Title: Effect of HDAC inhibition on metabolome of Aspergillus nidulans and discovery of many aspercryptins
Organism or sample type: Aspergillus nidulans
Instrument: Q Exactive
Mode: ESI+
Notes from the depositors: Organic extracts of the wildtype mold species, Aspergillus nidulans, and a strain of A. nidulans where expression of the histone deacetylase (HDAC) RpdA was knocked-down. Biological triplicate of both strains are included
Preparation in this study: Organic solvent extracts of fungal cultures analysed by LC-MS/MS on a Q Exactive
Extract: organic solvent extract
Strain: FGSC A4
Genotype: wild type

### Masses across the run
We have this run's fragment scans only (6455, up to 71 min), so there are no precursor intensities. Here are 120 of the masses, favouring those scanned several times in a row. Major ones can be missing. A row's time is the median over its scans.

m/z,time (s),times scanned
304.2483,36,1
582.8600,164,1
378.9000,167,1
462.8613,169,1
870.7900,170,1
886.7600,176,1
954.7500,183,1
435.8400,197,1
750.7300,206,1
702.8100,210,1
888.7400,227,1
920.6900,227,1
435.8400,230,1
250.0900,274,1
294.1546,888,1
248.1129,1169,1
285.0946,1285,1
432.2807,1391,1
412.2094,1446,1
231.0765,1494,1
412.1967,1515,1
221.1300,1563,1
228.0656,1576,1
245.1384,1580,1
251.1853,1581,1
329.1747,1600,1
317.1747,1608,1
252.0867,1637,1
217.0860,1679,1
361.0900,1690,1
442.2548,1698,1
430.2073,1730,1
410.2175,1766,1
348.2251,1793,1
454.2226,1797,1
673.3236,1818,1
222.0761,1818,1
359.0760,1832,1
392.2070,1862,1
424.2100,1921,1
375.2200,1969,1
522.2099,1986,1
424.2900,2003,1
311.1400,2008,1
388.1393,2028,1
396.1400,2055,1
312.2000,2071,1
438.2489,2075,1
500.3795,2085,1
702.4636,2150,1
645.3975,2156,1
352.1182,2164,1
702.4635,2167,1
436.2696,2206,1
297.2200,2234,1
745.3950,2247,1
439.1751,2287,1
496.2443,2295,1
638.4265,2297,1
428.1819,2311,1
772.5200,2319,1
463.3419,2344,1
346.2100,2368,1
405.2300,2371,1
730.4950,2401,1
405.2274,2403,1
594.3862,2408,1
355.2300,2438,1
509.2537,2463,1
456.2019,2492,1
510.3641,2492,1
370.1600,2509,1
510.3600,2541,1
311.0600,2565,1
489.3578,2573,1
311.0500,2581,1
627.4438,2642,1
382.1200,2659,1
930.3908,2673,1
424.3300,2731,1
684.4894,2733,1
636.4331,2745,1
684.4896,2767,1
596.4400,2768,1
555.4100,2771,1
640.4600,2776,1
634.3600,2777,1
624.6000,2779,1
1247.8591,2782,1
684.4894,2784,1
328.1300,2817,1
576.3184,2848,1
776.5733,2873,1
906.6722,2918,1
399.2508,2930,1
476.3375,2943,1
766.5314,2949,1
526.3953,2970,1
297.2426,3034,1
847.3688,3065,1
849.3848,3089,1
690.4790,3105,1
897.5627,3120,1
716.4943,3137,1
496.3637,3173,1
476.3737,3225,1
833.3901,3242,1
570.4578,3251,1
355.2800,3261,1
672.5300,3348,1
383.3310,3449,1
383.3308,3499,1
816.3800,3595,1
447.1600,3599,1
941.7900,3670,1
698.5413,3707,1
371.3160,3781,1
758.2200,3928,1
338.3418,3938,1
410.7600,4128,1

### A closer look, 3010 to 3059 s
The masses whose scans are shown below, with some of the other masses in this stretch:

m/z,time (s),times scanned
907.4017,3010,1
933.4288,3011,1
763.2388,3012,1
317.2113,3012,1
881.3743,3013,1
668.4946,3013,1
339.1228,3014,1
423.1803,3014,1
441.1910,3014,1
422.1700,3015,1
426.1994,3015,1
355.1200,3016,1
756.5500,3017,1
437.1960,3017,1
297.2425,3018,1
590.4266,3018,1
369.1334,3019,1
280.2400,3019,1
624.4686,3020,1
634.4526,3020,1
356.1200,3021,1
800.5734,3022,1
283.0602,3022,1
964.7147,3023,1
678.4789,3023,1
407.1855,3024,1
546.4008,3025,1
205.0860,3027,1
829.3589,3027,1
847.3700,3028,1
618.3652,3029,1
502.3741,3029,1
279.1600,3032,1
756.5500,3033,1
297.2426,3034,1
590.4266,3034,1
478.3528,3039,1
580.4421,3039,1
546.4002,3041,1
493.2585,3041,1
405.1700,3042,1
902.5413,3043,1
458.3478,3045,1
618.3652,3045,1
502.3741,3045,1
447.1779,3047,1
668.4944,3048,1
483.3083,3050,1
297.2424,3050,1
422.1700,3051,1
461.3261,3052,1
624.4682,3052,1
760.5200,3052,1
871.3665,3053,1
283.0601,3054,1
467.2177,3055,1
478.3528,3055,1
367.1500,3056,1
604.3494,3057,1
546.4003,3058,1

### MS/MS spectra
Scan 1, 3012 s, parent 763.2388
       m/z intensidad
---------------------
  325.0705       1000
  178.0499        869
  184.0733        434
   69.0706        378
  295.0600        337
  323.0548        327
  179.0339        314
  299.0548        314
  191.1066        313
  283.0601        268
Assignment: By mass alone: 69.0706 C5H9+. No confident formula. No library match.

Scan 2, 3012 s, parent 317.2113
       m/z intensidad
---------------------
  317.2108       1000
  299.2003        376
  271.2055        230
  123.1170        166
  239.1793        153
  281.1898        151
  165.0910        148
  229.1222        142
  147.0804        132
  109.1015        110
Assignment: Ion formula C20H29O3+; adduct and structure open. Estimated probability 1.00.
Annotated peaks:
  317.2108 = C20H29O3+ precursor
  299.2003 = C20H27O2+ loss of H2O
  281.1898 = C20H25O+ loss of 2 H2O
  271.2055 = C19H27O+ loss of CH2O2
  239.1793 = C18H23+ loss of C2H6O3
  229.1222 = C15H17O2+ loss of C5H12O
  165.0910 = C10H13O2+
  147.0804 = C10H11O+
  123.1170 = C9H15+
  109.1015 = C8H13+

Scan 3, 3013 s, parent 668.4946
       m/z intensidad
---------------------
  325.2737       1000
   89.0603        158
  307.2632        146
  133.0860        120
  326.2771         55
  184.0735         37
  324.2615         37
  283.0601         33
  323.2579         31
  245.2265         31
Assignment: Likely formula C34H66O11 ([M+NH4]+, ion C34H70NO11+). Estimated probability 0.91.
Annotated peaks:
  325.2737 = C20H37O3+
  307.2632 = C20H35O2+
  133.0860 = C6H13O3+
  89.0603 = C4H9O2+

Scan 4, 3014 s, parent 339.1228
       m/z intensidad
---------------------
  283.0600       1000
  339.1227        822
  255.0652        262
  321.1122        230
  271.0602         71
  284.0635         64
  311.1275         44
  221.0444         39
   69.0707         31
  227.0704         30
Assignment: Ion formula C20H19O5+; adduct and structure open. Estimated probability 1.00.
Annotated peaks:
  339.1227 = C20H19O5+ precursor
  321.1122 = C20H17O4+ loss of H2O
  311.1275 = C19H19O4+ loss of CO
  283.0600 = C16H11O5+ loss of C4H8
  271.0602 = C15H11O5+ loss of C5H8
  255.0652 = C15H11O4+ loss of C5H8O

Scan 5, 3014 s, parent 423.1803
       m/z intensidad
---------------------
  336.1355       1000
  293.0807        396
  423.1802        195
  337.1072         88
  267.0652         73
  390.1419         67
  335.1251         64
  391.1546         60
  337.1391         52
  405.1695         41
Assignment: Likely formula C25H26O6 ([M+H]+, ion C25H27O6+). Estimated probability 0.98.
Annotated peaks:
  423.1802 = C25H27O6+ precursor
  405.1695 = C25H25O5+ loss of H2O
  391.1546 = C24H23O5+ loss of CH4O
  337.1072 = C20H17O5+ loss of C5H10O
  336.1355 = C21H20O4+•
  293.0807 = C18H13O4+
  267.0652 = C16H11O4+

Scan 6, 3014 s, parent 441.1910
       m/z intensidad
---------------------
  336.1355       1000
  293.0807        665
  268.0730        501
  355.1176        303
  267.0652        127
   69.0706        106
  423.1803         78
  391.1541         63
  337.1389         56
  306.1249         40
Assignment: Likely formula C25H28O7 ([M+H]+, ion C25H29O7+). Estimated probability 0.97. Class: Benzopyrans.
Annotated peaks:
  423.1803 = C25H27O6+ loss of H2O
  391.1541 = C24H23O5+
  355.1176 = C20H19O6+ loss of C5H10O
  336.1355 = C21H20O4+•
  293.0807 = C18H13O4+
  268.0730 = C16H12O4+•
  267.0652 = C16H11O4+
  69.0706 = C5H9+

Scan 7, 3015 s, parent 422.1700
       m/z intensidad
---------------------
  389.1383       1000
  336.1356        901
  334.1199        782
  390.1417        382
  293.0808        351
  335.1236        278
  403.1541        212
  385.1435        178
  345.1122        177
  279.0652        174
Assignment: Tentative formulas, best first: C21H26F2N3O2S+, score 0.14. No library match.

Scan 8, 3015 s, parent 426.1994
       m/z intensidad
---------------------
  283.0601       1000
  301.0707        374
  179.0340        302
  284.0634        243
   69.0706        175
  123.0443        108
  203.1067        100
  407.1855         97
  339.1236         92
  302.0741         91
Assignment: By mass alone: 123.0443 C7H7O2+, 69.0706 C5H9+. No confident formula. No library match.

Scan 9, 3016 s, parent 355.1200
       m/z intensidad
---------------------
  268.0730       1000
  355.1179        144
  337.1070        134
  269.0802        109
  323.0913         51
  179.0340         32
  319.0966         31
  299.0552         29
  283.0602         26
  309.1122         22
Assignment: Reads as metal adduct ion. Estimated probability 0.54.

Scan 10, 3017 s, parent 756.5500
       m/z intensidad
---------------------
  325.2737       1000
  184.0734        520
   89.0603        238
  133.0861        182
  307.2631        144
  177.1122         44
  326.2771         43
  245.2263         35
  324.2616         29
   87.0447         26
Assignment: [M+H]+ of PC 34:3, C42H78NO8P (rule-based lipid annotation).
Annotated peaks:
  325.2737 = C20H37O3+
  307.2631 = C20H35O2+
  184.0734 = C5H15NO4P+

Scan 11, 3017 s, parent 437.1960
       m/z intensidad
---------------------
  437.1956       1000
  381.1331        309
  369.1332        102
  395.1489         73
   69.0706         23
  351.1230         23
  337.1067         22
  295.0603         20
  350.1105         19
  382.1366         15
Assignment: Ion formula C26H29O6+; adduct and structure open. Estimated probability 0.99. Class: Isoflavonoids.
Annotated peaks:
  437.1956 = C26H29O6+ precursor
  395.1489 = C23H23O6+ loss of C3H6
  381.1331 = C22H21O6+ loss of C4H8
  369.1332 = C21H21O6+ loss of C5H8
  351.1230 = C21H19O5+ loss of C5H10O
  337.1067 = C20H17O5+
  295.0603 = C17H11O5+
  69.0706 = C5H9+

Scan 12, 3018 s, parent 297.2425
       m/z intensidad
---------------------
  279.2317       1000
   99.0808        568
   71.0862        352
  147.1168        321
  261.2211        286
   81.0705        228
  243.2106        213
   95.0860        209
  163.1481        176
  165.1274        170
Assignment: A weak lead: FA 18:2;O, C18H32O3, [M+H]+. Estimated probability 0.66.
Annotated peaks:
  279.2317 = C18H31O2+ loss of H2O
  261.2211 = C18H29O+ loss of 2 H2O
  243.2106 = C18H27+ loss of 3 H2O
  165.1274 = C11H17O+
  163.1481 = C12H19+
  147.1168 = C11H15+
  99.0808 = C6H11O+
  95.0860 = C7H11+
  81.0705 = C6H9+
  71.0862 = C5H11+

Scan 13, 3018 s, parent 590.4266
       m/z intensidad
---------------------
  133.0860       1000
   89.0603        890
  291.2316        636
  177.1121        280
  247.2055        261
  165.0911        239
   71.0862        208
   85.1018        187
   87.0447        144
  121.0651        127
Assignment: [M+NH4]+ of C31H56O9; a weak lead is CCCCCCCCCc1ccc(OCCOCCOCCOCCOCCOCCOCCOCCO)cc1 or something close to it. Estimated probability 0.52. Class: Phenol ethers.
Annotated peaks:
  291.2316 = C19H31O2+
  247.2055 = C17H27O+
  165.0911 = C10H13O2+
  121.0651 = C8H9O+
  87.0447 = C4H7O2+
  85.1018 = C6H13+
  71.0862 = C5H11+
Possible structures for C31H56O9 [M+NH4]+ (probability):
  CCCCCCCCCc1ccc(OCCOCCOCCOCCOCCOCCOCCOCCO)cc1, p=30%
  CCCCCCC(C)(C)c1ccc(OCCOCCOCCOCCOCCOCCOCCOCCO)cc1, p=20%
  something else, p=50%

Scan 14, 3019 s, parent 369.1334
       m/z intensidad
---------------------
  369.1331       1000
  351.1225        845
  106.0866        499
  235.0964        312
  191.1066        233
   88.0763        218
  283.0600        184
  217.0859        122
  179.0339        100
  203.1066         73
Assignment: Likely formula C21H20O6 ([M+H]+, ion C21H21O6+). Estimated probability 0.85.
Annotated peaks:
  369.1331 = C21H21O6+ precursor
  351.1225 = C21H19O5+ loss of H2O
  283.0600 = C16H11O5+ loss of C5H10O
  235.0964 = C13H15O4+
  217.0859 = C13H13O3+
  203.1066 = C13H15O2+
  191.1066 = C12H15O2+
  179.0339 = C9H7O4+

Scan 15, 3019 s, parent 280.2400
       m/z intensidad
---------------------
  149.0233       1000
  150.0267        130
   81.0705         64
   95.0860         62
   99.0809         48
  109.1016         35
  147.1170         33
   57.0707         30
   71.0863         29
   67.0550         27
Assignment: By mass alone: 95.0860 C7H11+, 81.0705 C6H9+. No confident formula. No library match.

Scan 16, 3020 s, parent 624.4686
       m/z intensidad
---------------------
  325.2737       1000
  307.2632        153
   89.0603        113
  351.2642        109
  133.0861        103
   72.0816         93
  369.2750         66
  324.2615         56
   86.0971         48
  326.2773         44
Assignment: Likely formula C32H62O10 ([M+NH4]+, ion C32H66NO10+). Estimated probability 0.89.
Annotated peaks:
  325.2737 = C20H37O3+
  307.2632 = C20H35O2+
  133.0861 = C6H13O3+
  89.0603 = C4H9O2+

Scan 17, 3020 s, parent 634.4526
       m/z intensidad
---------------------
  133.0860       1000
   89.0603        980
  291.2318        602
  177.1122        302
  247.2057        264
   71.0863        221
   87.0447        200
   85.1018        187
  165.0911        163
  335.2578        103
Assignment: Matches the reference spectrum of Nonoxynol-9. Formula C33H60O10, ion [M+NH4]+, structure CCCCCCCCCc1ccc(OCCOCCOCCOCCOCCOCCOCCOCCOCCO)cc1. (Benzenoids > Phenol ethers).
Annotated peaks:
  335.2578 = C21H35O3+
  291.2318 = C19H31O2+
  247.2057 = C17H27O+
  177.1122 = C8H17O4+
  165.0911 = C10H13O2+
  133.0860 = C6H13O3+
  89.0603 = C4H9O2+
  87.0447 = C4H7O2+
  85.1018 = C6H13+
  71.0863 = C5H11+

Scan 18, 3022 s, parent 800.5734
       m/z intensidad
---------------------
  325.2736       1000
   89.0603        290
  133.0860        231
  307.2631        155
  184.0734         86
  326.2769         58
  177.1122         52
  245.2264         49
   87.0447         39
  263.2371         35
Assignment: Tentative composition C40H82NO14+. Estimated probability 0.79.
Annotated peaks:
  325.2736 = C20H37O3+
  307.2631 = C20H35O2+
  245.2264 = C18H29+
  177.1122 = C8H17O4+
  133.0860 = C6H13O3+
  89.0603 = C4H9O2+

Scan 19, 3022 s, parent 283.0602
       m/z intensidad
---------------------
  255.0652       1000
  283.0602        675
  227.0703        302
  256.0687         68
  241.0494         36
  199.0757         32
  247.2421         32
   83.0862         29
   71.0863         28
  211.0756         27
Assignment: Ion formula C16H11O5+; adduct and structure open. Estimated probability 0.98.
Annotated peaks:
  283.0602 = C16H11O5+ precursor
  255.0652 = C15H11O4+ loss of CO
  227.0703 = C14H11O3+ loss of C2O2

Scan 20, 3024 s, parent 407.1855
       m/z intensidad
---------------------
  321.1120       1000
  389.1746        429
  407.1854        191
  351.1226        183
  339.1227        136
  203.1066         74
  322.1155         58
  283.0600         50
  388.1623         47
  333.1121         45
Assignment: Ion formula C25H27O5+; adduct and structure open. Estimated probability 1.00.
Annotated peaks:
  407.1854 = C25H27O5+ precursor
  389.1746 = C25H25O4+ loss of H2O
  351.1226 = C21H19O5+ loss of C4H8
  339.1227 = C20H19O5+ loss of C5H8
  333.1121 = C21H17O4+ loss of C4H10O
  321.1120 = C20H17O4+ loss of C5H10O
  283.0600 = C16H11O5+
  203.1066 = C13H15O2+

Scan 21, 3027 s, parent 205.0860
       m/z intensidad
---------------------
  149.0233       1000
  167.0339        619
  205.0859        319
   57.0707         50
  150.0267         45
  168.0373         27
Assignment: Ion formula C12H13O3+; adduct and structure open. Estimated probability 1.00.
Annotated peaks:
  205.0859 = C12H13O3+ precursor
  149.0233 = C8H5O3+ loss of C4H8
  57.0707 = C4H9+

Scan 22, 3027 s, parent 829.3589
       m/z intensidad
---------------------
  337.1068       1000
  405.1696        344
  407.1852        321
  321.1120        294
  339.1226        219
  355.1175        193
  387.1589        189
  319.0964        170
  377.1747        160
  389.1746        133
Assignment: Tentative composition C50H53O11+. Estimated probability 0.75. Class: 2-arylbenzofuran flavonoids.
Annotated peaks:
  407.1852 = C25H27O5+
  405.1696 = C25H25O5+
  389.1746 = C25H25O4+
  387.1589 = C25H23O4+
  377.1747 = C24H25O4+
  355.1175 = C20H19O6+
  339.1226 = C20H19O5+
  337.1068 = C20H17O5+
  321.1120 = C20H17O4+
  319.0964 = C20H15O4+

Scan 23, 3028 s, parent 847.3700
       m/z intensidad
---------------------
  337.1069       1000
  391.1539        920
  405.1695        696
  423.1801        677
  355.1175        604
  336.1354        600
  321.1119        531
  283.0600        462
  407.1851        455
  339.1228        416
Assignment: Tentative composition C50H55O12+. Estimated probability 0.78.
Annotated peaks:
  423.1801 = C25H27O6+
  407.1851 = C25H27O5+
  405.1695 = C25H25O5+
  391.1539 = C24H23O5+
  355.1175 = C20H19O6+
  339.1228 = C20H19O5+
  337.1069 = C20H17O5+
  336.1354 = C21H20O4+•
  321.1119 = C20H17O4+
  283.0600 = C16H11O5+

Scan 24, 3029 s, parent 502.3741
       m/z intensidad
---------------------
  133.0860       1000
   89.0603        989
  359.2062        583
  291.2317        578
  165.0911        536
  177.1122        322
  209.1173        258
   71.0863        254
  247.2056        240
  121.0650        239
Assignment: Ion formula C27H52NO7+; adduct and structure open. Estimated probability 1.00. Class: Benzene and substituted derivatives.
Annotated peaks:
  359.2062 = C18H31O7+
  247.2056 = C17H27O+
  209.1173 = C12H17O3+
  165.0911 = C10H13O2+
  121.0650 = C8H9O+
  71.0863 = C5H11+

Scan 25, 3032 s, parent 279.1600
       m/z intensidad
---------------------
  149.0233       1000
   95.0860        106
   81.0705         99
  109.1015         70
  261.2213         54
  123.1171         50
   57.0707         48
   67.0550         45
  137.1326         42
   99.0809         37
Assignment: Likely formula C16H22O4 ([M+H]+, ion C16H23O4+). Estimated probability 0.97.
Annotated peaks:
  149.0233 = C8H5O3+
  137.1326 = C10H17+
  123.1171 = C9H15+
  109.1015 = C8H13+
  95.0860 = C7H11+
  81.0705 = C6H9+
  67.0550 = C5H7+
  57.0707 = C4H9+

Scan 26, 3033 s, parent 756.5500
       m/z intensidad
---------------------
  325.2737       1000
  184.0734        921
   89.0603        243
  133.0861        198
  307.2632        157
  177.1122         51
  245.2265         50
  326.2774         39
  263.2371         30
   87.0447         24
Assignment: phosphatidylcholine; PC 34:3; C42H78NO8P; [M+H]+. Only the total of carbons and double bonds is known.
Annotated peaks:
  325.2737 = C20H37O3+
  307.2632 = C20H35O2+
  245.2265 = C18H29+
  184.0734 = C5H15NO4P+

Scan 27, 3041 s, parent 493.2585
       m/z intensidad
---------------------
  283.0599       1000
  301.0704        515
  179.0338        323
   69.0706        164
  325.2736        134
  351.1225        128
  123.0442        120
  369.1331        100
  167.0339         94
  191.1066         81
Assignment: [M+H]+ of C30H36O6; a weak lead is Arugosin G, CC(C)=CCOc1c(C)cc(O)c2c1C(O)Oc1c(CC=C(C)C)cc(CC=C(C)C)c(O)c1C2=O or something close to it. Estimated probability 0.50.
Annotated peaks:
  369.1331 = C21H21O6+
  351.1225 = C21H19O5+
  301.0704 = C16H13O6+
  283.0599 = C16H11O5+
  191.1066 = C12H15O2+
  179.0338 = C9H7O4+
  167.0339 = C8H7O4+
  123.0442 = C7H7O2+
  69.0706 = C5H9+
Possible structures for C30H36O6 [M+H]+ (probability):
  Arugosin G, CC(C)=CCOc1c(C)cc(O)c2c1C(O)Oc1c(CC=C(C)C)cc(CC=C(C)C)c(O)c1C2=O, p=10%
  something else, p=90%

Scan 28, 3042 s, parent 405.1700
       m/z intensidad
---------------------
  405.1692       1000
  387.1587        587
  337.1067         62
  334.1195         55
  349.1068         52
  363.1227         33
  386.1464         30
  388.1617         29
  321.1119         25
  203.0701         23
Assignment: Ion formula C25H25O5+; adduct and structure open. Estimated probability 1.00.
Annotated peaks:
  405.1692 = C25H25O5+ precursor
  387.1587 = C25H23O4+ loss of H2O
  363.1227 = C22H19O5+ loss of C3H6
  349.1068 = C21H17O5+ loss of C4H8
  337.1067 = C20H17O5+ loss of C5H8
  321.1119 = C20H17O4+ loss of C5H8O

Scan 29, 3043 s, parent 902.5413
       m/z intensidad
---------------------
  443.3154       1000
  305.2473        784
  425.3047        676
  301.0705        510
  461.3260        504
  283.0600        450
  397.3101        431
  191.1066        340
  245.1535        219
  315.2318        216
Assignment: No confident formula. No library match.

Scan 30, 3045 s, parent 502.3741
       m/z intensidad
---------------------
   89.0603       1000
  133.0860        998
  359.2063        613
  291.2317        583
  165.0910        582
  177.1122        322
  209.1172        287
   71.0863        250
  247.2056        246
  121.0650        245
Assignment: Likely formula C27H48O7 ([M+NH4]+, ion C27H52NO7+). Estimated probability 0.99. Class: Benzene and substituted derivatives.
Annotated peaks:
  359.2063 = C18H31O7+
  247.2056 = C17H27O+
  209.1172 = C12H17O3+
  165.0910 = C10H13O2+
  121.0650 = C8H9O+
  71.0863 = C5H11+
Possible structures for C27H48O7 [M+NH4]+ (probability):
  CCCCCCC(C)(C)c1ccc(OCCOCCOCCOCCOCCOCCO)cc1, p=21%
  CCCCCCCCCc1ccc(OCCOCCOCCOCCOCCOCCO)cc1, p=14%
  something else, p=65%

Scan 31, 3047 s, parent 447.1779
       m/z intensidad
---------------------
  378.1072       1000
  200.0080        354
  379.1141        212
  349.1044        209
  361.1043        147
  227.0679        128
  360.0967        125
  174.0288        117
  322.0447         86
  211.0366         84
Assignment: [M+Na]+ of C25H28O6; a weak lead is arugosin A (hydroxy-aldehyde form), CC(C)=CCOc1c(C)cc(O)c(C(=O)c2c(O)ccc(CC=C(C)C)c2O)c1C=O or something close to it. Estimated probability 0.51.
Annotated peaks:
  378.1072 = C20H19NaO6+•
  361.1043 = C20H18NaO5+ loss of C5H10O
  360.0967 = C20H17NaO5+•
  349.1044 = C19H18NaO5+ loss of C6H10O
  227.0679 = C12H12NaO3+
  211.0366 = C11H8NaO3+
  200.0080 = C9H5NaO4+•
  174.0288 = C8H7NaO3+•
Possible structures for C25H28O6 [M+Na]+ (probability):
  arugosin A (hydroxy-aldehyde form), CC(C)=CCOc1c(C)cc(O)c(C(=O)c2c(O)ccc(CC=C(C)C)c2O)c1C=O, p=41%
  arugosin A (lactol form), CC(C)=CCOc1c(C)cc(O)c2c1C(O)Oc1ccc(CC=C(C)C)c(O)c1C2=O, p=3%
  arugosin B, CC(C)=CCOc1c(C)cc(O)c2c1C(O)Oc1c(CC=C(C)C)ccc(O)c1C2=O, p=3%
  Varioxiranol I, CC(C)=CCOc1c(C)cc(O)c2c1C(O)c1c(O)ccc(CC=C(C)C)c1OC2=O, p=3%
  something else, p=50%

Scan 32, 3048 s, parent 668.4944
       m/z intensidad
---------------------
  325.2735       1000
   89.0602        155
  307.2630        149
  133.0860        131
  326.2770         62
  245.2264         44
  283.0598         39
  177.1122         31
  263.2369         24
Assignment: Likely formula C34H66O11 ([M+NH4]+, ion C34H70NO11+). Estimated probability 0.91.
Annotated peaks:
  325.2735 = C20H37O3+
  307.2630 = C20H35O2+
  245.2264 = C18H29+
  133.0860 = C6H13O3+
  89.0602 = C4H9O2+

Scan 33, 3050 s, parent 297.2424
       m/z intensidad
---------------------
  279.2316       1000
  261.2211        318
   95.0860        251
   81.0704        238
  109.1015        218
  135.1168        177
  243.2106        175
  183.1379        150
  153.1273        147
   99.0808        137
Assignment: Ion formula C18H33O3+; adduct and structure open. Estimated probability 1.00.
Annotated peaks:
  279.2316 = C18H31O2+ loss of H2O
  261.2211 = C18H29O+ loss of 2 H2O
  243.2106 = C18H27+ loss of 3 H2O
  183.1379 = C11H19O2+
  153.1273 = C10H17O+
  135.1168 = C10H15+
  109.1015 = C8H13+
  99.0808 = C6H11O+
  95.0860 = C7H11+
  81.0704 = C6H9+

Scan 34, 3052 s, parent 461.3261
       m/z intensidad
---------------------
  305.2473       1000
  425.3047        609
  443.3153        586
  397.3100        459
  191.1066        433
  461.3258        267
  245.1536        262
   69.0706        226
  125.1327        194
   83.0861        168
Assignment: Ion formula C28H45O5+; adduct and structure open. Estimated probability 1.00.
Annotated peaks:
  461.3258 = C28H45O5+ precursor
  443.3153 = C28H43O4+ loss of H2O
  425.3047 = C28H41O3+ loss of 2 H2O
  397.3100 = C27H41O2+ loss of CH2O2 + H2O
  305.2473 = C20H33O2+
  245.1536 = C16H21O2+
  191.1066 = C12H15O2+
  125.1327 = C9H17+
  83.0861 = C6H11+
  69.0706 = C5H9+

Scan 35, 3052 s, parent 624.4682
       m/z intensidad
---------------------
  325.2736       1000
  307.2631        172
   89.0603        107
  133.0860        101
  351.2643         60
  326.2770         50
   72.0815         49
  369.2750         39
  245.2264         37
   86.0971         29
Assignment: Likely formula C32H62O10 ([M+NH4]+, ion C32H66NO10+). Estimated probability 0.91.
Annotated peaks:
  325.2736 = C20H37O3+
  307.2631 = C20H35O2+
  133.0860 = C6H13O3+
  89.0603 = C4H9O2+

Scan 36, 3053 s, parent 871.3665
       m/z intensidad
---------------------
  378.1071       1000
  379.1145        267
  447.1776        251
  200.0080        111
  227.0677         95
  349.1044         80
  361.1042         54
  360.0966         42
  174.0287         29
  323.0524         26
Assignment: Ion formula C50H56NaO12+; adduct and structure open. Estimated probability 0.98.
Annotated peaks:
  378.1071 = C20H19NaO6+•
  361.1042 = C20H18NaO5+
  349.1044 = C19H18NaO5+
  227.0677 = C12H12NaO3+
  200.0080 = C9H5NaO4+•
Possible structures for C25H28O6 [2M+Na]+ (probability):
  arugosin A (hydroxy-aldehyde form), CC(C)=CCOc1c(C)cc(O)c(C(=O)c2c(O)ccc(CC=C(C)C)c2O)c1C=O, p=18%
  arugosin A (lactol form), CC(C)=CCOc1c(C)cc(O)c2c1C(O)Oc1ccc(CC=C(C)C)c(O)c1C2=O, p=7%
  arugosin B, CC(C)=CCOc1c(C)cc(O)c2c1C(O)Oc1c(CC=C(C)C)ccc(O)c1C2=O, p=5%
  something else, p=70%

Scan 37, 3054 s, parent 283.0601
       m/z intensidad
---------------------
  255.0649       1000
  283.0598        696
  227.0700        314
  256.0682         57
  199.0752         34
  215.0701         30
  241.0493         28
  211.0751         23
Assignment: Ion formula C16H11O5+; adduct and structure open. Estimated probability 1.00.
Annotated peaks:
  283.0598 = C16H11O5+ precursor
  255.0649 = C15H11O4+ loss of CO
  227.0700 = C14H11O3+ loss of C2O2

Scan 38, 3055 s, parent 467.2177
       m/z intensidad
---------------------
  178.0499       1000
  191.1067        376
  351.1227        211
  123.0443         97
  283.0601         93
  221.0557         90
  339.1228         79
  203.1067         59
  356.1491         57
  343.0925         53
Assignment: Likely formula C26H30N2O6 ([M+H]+, ion C26H31N2O6+). Estimated probability 0.75.
Annotated peaks:
  356.1491 = C20H22NO5+
  351.1227 = C21H19O5+
  343.0925 = C17H15N2O6+
  339.1228 = C20H19O5+
  283.0601 = C16H11O5+
  221.0557 = C10H9N2O4+
  203.1067 = C13H15O2+
  191.1067 = C12H15O2+
  178.0499 = C9H8NO3+
  123.0443 = C7H7O2+

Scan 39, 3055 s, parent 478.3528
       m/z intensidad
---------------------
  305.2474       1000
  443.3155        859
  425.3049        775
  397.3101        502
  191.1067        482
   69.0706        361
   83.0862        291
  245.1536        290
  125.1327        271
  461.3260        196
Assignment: Ion formula C28H48NO5+; adduct and structure open. Estimated probability 1.00.
Annotated peaks:
  461.3260 = C28H45O5+ loss of NH3
  443.3155 = C28H43O4+ loss of H2O + NH3
  425.3049 = C28H41O3+ loss of 2 H2O + NH3
  397.3101 = C27H41O2+
  305.2474 = C20H33O2+
  245.1536 = C16H21O2+
  191.1067 = C12H15O2+
  125.1327 = C9H17+
  83.0862 = C6H11+
  69.0706 = C5H9+

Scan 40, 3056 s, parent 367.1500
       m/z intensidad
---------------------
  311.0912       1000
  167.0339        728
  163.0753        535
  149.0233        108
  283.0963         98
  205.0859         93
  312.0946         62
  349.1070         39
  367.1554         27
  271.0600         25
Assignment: Tentative formulas, best first: C15H28O8P+, score 0.15; C20H24NaO5+, score 0.11. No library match.

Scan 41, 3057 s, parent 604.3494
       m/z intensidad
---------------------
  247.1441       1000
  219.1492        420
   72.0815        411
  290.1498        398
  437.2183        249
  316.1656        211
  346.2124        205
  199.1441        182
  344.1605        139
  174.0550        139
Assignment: [M+H]+ of C34H45N5O5; a weak lead is Nidulanin A, C=CC(C)(C)Nc1ccccc1C(=O)CC1NC(=O)C(C(C)C)NC(=O)C(C(C)C)NC(=O)C(Cc2ccccc2)NC1=O or something close to it. Estimated probability 0.51. Class: Carboxylic acids and derivatives.
Annotated peaks:
  437.2183 = C24H29N4O4+
  346.2124 = C19H28N3O3+
  344.1605 = C18H22N3O4+
  316.1656 = C17H22N3O3+
  290.1498 = C15H20N3O3+
  247.1441 = C14H19N2O2+
  219.1492 = C13H19N2O+
  199.1441 = C10H19N2O2+
  174.0550 = C10H8NO2+
  72.0815 = C4H10N+
Possible structures for C34H45N5O5 [M+H]+ (probability):
  Nidulanin A, C=CC(C)(C)Nc1ccccc1C(=O)CC1NC(=O)C(C(C)C)NC(=O)C(C(C)C)NC(=O)C(Cc2ccccc2)NC1=O, p=39%
  C=CC(C)(C)Nc1ccccc1C(=O)CC1NC(=O)C(Cc2ccccc2)NC(=O)C(C(C)C)NC(=O)C(C(C)C)NC1=O, p=16%
  something else, p=45%

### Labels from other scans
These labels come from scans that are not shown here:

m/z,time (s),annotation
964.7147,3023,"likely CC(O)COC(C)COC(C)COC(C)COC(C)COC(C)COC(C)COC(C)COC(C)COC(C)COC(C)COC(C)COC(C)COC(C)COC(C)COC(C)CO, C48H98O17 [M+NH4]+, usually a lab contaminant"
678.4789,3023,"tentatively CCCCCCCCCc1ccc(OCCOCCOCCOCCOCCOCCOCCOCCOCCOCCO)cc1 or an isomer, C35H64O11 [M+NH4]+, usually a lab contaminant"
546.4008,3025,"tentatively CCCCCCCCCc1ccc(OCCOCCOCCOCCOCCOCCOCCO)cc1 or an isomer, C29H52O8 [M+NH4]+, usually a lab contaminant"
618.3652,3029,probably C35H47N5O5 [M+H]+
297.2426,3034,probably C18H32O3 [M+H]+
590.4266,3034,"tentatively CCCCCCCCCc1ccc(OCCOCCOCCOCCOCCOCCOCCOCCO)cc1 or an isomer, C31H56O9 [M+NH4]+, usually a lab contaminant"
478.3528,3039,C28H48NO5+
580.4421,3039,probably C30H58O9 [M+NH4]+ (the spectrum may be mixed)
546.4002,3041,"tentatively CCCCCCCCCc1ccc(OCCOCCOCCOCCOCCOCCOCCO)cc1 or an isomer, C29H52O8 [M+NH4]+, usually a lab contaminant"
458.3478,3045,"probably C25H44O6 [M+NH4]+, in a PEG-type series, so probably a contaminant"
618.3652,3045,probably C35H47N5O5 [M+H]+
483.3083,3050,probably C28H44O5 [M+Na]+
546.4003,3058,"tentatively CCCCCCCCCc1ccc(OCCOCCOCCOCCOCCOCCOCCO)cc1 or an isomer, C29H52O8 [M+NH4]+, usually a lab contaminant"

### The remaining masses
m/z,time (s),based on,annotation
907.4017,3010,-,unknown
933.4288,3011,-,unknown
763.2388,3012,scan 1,unknown
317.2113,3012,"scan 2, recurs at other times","C20H29O3+ (perhaps background, or a peak's tail)"
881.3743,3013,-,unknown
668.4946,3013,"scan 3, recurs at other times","probably C34H66O11 [M+NH4]+ (perhaps background, or a peak's tail)"
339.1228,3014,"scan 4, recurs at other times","C20H19O5+ (perhaps background, or a peak's tail)"
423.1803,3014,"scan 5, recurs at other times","probably C25H26O6 [M+H]+ (perhaps background, or a peak's tail)"
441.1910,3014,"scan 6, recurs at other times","probably C25H28O7 [M+H]+ (perhaps background, or a peak's tail)"
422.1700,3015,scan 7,unknown
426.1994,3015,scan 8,unknown
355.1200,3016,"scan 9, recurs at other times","probably a metal adduct ion (perhaps background, or a peak's tail)"
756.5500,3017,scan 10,"PC 34:3, C42H78NO8P [M+H]+"
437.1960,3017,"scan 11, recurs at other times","C26H29O6+ (perhaps background, or a peak's tail)"
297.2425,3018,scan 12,"tentatively FA 18:2;O, C18H32O3 [M+H]+"
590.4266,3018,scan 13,"tentatively CCCCCCCCCc1ccc(OCCOCCOCCOCCOCCOCCOCCOCCO)cc1 or an isomer, C31H56O9 [M+NH4]+, usually a lab contaminant"
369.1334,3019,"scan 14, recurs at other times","probably C21H20O6 [M+H]+ (perhaps background, or a peak's tail)"
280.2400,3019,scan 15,unknown
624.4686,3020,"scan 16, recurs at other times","probably C32H62O10 [M+NH4]+ (perhaps background, or a peak's tail)"
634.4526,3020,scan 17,"putatively Nonoxynol-9, C33H60O10 [M+NH4]+, usually a lab contaminant"
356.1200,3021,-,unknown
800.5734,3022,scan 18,tentatively C40H82NO14+
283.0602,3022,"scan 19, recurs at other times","C16H11O5+ (perhaps background, or a peak's tail)"
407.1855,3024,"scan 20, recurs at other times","C25H27O5+ (perhaps background, or a peak's tail)"
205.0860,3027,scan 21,C12H13O3+
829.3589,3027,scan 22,tentatively C50H53O11+
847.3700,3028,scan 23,tentatively C50H55O12+
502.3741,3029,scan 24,"C27H52NO7+, in a PEG-type series, so probably a contaminant"
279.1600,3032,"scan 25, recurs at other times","probably C16H22O4 [M+H]+ (perhaps background, or a peak's tail)"
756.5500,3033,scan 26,"PC 34:3, C42H78NO8P [M+H]+"
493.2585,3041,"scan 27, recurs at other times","tentatively Arugosin G or an isomer, C30H36O6 [M+H]+ (perhaps background, or a peak's tail)"
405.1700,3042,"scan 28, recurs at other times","C25H25O5+ (perhaps background, or a peak's tail)"
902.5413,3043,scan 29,unknown
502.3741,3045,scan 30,probably C27H48O7 [M+NH4]+
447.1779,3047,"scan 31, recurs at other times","tentatively arugosin A (hydroxy-aldehyde form) or an isomer, C25H28O6 [M+Na]+ (perhaps background, or a peak's tail)"
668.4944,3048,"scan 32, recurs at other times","probably C34H66O11 [M+NH4]+ (perhaps background, or a peak's tail)"
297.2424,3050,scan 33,C18H33O3+
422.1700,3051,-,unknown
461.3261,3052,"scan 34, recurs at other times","C28H45O5+ (perhaps background, or a peak's tail)"
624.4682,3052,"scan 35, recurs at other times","probably C32H62O10 [M+NH4]+ (perhaps background, or a peak's tail)"
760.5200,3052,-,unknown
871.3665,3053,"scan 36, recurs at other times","C50H56NaO12+ (perhaps background, or a peak's tail)"
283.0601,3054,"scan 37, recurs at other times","C16H11O5+ (perhaps background, or a peak's tail)"
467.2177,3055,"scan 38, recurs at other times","probably C26H30N2O6 [M+H]+ (perhaps background, or a peak's tail)"
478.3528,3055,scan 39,C28H48NO5+
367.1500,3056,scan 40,unknown
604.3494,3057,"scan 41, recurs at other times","tentatively Nidulanin A or an isomer, C34H45N5O5 [M+H]+ (perhaps background, or a peak's tail)"